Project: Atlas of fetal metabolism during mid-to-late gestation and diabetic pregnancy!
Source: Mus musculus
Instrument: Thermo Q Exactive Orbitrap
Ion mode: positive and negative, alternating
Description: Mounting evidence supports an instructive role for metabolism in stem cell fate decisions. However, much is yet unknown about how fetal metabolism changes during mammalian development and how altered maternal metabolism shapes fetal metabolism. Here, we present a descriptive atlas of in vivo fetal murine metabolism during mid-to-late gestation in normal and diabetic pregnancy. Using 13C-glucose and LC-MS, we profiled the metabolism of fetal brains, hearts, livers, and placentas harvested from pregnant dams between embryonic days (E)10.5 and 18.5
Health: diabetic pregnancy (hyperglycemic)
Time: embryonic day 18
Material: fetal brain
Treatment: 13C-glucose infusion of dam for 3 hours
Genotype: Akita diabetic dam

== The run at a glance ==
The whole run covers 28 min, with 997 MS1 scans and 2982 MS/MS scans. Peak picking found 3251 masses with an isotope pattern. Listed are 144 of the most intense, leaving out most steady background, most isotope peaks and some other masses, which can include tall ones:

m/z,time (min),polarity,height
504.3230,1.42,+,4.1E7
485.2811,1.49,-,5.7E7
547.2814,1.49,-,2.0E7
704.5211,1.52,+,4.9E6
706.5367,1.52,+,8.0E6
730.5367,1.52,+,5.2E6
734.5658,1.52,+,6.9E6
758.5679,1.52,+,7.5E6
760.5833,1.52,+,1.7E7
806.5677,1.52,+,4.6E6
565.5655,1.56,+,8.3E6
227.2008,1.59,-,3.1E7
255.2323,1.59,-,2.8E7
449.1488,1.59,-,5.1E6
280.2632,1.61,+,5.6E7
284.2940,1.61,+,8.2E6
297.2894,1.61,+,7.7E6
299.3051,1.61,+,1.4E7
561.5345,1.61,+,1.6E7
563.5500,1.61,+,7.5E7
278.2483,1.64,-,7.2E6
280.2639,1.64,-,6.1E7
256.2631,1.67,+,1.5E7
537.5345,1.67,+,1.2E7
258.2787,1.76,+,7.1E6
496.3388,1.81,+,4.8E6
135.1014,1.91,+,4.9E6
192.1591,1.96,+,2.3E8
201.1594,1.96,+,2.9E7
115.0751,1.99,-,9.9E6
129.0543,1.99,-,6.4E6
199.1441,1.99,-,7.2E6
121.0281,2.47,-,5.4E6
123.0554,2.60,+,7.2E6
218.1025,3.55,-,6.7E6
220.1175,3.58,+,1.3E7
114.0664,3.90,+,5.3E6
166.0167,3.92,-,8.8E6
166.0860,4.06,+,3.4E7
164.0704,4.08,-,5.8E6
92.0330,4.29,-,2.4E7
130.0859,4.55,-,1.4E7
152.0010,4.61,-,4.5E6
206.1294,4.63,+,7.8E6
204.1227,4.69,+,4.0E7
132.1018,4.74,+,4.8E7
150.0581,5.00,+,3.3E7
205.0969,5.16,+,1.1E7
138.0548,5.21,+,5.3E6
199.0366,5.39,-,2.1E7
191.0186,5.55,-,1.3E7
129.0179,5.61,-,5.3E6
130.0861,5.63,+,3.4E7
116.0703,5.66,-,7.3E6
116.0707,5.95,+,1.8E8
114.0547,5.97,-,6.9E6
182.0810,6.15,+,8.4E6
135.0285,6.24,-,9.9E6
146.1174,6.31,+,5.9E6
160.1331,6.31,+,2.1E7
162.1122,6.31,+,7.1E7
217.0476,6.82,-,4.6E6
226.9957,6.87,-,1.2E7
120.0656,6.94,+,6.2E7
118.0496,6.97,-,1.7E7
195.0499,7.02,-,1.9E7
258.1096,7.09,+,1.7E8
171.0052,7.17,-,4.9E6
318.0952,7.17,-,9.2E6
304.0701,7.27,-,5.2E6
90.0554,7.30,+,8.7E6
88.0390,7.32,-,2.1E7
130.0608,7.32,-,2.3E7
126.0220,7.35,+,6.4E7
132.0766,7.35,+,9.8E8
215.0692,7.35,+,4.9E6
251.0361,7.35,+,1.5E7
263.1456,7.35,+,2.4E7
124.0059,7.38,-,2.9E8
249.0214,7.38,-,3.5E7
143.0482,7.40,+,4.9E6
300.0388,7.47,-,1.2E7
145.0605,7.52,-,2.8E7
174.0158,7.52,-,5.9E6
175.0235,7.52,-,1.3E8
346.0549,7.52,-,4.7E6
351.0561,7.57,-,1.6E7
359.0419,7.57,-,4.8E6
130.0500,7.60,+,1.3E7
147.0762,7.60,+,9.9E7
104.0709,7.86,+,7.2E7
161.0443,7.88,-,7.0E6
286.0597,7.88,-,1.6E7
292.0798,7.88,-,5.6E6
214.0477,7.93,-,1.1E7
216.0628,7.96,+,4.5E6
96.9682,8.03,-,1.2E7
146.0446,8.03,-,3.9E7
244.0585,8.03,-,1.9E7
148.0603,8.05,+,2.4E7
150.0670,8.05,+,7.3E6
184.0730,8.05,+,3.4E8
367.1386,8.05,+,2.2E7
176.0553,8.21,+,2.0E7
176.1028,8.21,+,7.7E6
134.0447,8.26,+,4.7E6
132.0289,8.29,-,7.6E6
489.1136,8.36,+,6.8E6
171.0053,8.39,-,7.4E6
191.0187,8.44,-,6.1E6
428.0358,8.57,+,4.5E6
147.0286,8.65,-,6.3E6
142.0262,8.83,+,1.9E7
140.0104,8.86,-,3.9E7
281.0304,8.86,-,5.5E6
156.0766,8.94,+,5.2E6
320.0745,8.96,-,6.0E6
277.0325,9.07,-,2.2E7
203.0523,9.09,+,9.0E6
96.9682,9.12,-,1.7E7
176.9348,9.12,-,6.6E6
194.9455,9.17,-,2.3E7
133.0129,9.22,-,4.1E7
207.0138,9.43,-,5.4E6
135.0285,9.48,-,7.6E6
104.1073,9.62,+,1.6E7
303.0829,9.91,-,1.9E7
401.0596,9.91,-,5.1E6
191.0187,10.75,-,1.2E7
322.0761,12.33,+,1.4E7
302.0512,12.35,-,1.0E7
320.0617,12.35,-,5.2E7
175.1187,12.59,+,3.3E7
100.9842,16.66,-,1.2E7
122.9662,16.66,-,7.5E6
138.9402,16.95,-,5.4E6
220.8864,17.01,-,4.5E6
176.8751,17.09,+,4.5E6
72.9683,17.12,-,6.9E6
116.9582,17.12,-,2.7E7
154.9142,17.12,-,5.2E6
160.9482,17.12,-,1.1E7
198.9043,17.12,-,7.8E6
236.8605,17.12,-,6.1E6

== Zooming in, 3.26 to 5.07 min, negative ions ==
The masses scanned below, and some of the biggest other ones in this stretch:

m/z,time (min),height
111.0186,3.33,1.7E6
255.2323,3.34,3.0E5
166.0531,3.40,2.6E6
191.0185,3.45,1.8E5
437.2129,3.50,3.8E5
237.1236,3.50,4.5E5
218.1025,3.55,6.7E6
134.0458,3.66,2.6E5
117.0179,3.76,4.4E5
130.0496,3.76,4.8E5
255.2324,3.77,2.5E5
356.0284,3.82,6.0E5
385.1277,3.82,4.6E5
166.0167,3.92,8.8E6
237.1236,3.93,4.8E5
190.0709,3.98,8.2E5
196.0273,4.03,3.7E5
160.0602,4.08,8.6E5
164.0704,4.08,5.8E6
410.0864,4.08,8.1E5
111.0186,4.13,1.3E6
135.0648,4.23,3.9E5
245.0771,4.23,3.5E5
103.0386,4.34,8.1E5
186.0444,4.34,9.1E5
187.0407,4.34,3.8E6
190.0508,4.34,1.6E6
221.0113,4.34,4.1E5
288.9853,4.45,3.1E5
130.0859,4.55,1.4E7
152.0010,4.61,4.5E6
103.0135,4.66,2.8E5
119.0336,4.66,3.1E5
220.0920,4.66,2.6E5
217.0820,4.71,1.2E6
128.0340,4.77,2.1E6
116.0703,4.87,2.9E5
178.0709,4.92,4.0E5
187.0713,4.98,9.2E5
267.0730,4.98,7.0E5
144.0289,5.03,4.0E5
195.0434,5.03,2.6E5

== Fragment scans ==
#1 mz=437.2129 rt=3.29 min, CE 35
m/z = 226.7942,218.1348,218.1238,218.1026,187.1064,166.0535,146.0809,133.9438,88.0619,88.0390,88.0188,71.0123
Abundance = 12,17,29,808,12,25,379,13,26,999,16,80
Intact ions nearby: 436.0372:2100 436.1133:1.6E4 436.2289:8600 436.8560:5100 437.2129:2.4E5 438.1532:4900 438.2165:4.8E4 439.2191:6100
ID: The ion is C18H33N2O10-.

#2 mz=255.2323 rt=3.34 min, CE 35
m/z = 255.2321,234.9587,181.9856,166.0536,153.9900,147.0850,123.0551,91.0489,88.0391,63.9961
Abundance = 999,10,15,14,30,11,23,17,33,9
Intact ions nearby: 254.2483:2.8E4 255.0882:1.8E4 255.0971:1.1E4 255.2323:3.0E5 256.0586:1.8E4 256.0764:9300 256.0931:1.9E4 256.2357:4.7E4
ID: Ion formula probably C16H31O2-.

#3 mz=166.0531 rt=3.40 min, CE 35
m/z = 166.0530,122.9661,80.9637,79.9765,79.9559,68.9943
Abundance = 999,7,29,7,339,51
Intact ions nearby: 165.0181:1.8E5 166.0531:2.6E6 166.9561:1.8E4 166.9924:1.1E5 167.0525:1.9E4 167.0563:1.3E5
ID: Reads as inorganic or metal-containing ion. A better scan would help confirm this.

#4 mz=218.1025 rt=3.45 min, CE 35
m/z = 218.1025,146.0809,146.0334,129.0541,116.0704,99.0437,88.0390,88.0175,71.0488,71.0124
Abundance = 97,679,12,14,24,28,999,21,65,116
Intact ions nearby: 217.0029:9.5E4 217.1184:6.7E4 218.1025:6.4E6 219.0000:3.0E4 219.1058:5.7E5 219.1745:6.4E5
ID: The ion is C9H16NO5-.

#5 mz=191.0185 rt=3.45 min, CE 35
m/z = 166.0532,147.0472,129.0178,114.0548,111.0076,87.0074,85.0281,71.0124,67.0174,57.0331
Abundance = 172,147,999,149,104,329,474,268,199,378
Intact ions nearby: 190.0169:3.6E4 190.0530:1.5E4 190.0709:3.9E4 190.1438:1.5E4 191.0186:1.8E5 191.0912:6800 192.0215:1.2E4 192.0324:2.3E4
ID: The ion is C6H7O7-.

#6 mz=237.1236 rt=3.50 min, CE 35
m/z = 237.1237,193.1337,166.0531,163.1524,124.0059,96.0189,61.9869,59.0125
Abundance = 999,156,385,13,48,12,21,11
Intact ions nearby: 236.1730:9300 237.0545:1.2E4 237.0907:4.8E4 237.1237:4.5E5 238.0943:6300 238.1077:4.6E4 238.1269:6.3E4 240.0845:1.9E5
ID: Ion formula probably C12H17N2O3-. A better scan would help confirm this.

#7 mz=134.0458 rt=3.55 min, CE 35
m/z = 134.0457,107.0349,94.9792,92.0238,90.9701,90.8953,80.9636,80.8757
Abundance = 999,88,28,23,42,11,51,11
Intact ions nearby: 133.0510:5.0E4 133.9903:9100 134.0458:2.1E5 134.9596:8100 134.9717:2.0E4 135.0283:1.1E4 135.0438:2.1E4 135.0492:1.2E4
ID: Mass differences fit HCN to 107.0349. Low-mass fragments fit 107.0349 C3H7O4-. No formula scored well. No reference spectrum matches.

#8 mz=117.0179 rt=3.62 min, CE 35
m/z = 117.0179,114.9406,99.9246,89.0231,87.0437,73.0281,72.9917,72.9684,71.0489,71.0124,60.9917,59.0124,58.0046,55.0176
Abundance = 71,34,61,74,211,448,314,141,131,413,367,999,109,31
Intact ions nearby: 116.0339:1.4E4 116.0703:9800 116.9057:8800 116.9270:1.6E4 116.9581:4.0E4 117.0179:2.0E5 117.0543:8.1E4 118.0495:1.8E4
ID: Mass differences fit CO2 to 73.0281, CH2O2 to 71.0124. No formula scored well. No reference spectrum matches.

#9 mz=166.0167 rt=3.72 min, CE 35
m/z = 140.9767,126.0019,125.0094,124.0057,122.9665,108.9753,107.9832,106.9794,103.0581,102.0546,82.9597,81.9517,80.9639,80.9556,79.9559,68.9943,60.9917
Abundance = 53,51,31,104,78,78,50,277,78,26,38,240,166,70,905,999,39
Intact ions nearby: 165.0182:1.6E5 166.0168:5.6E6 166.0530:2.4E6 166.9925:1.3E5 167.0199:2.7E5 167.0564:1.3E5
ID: Reads as inorganic or metal-containing ion.

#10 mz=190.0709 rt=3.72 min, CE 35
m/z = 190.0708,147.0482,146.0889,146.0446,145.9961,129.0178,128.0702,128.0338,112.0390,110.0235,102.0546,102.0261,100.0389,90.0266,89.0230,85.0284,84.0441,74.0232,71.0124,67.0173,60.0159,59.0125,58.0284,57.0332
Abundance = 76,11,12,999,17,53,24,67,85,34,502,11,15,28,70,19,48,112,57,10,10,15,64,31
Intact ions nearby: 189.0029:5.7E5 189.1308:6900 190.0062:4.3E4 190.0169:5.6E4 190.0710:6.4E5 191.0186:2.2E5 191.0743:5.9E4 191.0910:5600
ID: Ion formula probably C7H12NO5-. This spectrum alone may not be enough to confirm it.

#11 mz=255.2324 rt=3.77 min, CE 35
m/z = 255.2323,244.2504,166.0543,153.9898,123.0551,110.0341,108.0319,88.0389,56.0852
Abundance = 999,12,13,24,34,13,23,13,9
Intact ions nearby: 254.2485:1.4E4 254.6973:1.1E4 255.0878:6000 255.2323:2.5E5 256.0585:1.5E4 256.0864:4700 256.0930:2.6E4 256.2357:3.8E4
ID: C16H31O2-; most likely C16H32O2 as [M-H]-. No structure assigned.

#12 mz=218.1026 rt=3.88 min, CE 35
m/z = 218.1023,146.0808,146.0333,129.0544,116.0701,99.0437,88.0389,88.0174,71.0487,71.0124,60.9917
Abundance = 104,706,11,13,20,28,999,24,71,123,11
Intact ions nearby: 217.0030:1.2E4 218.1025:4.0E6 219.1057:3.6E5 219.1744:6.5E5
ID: pantothenic acid, CC(C)(CO)C(O)C(=O)NCCC(=O)O; C9H17NO5, [M-H]-. No standard was run.

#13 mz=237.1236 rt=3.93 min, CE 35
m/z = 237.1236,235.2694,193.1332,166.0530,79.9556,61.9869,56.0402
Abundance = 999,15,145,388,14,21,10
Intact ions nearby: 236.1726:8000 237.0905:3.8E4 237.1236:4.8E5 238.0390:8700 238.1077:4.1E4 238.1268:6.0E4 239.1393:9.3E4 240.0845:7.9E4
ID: Ion formula probably C12H17N2O3-. A better scan would help confirm this.

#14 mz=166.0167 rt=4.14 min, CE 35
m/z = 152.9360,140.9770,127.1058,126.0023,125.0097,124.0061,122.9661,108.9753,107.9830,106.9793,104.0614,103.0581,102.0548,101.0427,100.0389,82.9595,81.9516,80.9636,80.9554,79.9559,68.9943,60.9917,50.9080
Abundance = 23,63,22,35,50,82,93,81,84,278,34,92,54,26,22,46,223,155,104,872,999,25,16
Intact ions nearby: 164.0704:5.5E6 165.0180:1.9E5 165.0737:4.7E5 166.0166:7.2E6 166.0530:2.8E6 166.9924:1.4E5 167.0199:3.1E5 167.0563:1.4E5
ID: Reads as inorganic or metal-containing ion.

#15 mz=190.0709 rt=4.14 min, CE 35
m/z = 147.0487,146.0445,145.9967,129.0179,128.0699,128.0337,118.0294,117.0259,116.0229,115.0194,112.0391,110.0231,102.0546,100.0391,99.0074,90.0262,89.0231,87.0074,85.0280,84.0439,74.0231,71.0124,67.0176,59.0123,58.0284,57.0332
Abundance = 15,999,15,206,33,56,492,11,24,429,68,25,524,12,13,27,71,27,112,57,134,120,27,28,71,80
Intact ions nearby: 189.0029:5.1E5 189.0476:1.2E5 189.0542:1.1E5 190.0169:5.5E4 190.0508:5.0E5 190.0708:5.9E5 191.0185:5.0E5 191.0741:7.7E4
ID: Ion formula probably C7H12NO5-. The spectrum may be mixed.

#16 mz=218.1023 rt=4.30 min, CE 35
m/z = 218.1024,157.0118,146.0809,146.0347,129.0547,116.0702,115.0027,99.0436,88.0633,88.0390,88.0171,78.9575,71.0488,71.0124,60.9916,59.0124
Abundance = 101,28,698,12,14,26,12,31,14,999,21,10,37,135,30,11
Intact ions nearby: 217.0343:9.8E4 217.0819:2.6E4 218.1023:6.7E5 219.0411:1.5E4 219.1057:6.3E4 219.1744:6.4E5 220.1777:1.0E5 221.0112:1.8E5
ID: pantothenic acid, CC(C)(CO)C(O)C(=O)NCCC(=O)O; C9H17NO5, [M-H]-. No standard was run.

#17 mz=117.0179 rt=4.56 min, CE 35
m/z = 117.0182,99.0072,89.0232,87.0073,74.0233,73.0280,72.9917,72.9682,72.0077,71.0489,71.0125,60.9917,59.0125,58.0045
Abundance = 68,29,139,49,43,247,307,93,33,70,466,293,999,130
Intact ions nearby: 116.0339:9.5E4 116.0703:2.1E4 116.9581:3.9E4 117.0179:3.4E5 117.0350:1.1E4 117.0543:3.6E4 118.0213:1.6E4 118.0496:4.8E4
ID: Mass differences fit CO to 89.0232, CO2 to 73.0280, CH2O2 to 71.0125. No formula scored well. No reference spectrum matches.

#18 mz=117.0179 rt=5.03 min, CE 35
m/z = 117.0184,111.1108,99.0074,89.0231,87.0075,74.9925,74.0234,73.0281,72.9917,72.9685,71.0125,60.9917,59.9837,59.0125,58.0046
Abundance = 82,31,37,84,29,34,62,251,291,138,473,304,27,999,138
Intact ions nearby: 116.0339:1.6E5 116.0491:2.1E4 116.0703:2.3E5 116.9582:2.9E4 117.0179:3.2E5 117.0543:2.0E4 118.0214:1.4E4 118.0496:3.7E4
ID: Mass differences fit CO2 to 73.0281, CH2O2 to 71.0125. No formula scored well. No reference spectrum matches.

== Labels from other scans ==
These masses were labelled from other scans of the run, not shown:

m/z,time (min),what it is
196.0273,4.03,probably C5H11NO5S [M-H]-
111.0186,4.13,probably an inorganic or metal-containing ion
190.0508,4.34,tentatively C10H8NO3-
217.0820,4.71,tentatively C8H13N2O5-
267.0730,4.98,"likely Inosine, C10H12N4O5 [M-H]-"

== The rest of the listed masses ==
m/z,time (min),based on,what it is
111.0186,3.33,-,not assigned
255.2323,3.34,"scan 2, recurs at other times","tentatively C16H31O2- (perhaps background, or a peak's tail)"
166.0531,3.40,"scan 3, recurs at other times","probably an inorganic or metal-containing ion (perhaps background, or a peak's tail)"
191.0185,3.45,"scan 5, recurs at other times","probably C6H7O7- (perhaps background, or a peak's tail)"
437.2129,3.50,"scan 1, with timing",probably [2M-H]- of the molecule that gives 218.1025 (likely pantothenic acid)
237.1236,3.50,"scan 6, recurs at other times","tentatively C12H17N2O3- (perhaps background, or a peak's tail)"
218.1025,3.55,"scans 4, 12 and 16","likely pantothenic acid, C9H17NO5 [M-H]-"
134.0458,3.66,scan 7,not assigned
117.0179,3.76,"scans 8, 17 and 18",not assigned
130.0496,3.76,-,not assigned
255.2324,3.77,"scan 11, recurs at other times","probably C16H32O2 [M-H]- (perhaps background, or a peak's tail)"
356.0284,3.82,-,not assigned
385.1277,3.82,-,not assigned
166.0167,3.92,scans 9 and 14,probably an inorganic or metal-containing ion
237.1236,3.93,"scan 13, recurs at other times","tentatively C12H17N2O3- (perhaps background, or a peak's tail)"
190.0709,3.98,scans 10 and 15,tentatively C7H12NO5-
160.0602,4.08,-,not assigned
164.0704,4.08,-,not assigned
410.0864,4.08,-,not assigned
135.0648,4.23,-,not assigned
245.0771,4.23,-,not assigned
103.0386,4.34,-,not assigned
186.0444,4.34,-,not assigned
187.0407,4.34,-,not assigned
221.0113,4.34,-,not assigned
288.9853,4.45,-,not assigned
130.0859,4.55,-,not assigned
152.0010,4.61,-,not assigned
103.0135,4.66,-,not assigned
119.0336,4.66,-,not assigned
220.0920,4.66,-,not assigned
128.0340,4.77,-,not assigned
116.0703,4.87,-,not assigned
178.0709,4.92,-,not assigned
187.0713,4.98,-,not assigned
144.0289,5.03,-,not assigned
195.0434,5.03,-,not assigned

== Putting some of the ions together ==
- At 3.55 min, 2 masses probably come from one molecule, likely pantothenic acid (C9H17NO5): 218.1025 [M-H]- and 437.2129 [2M-H]-.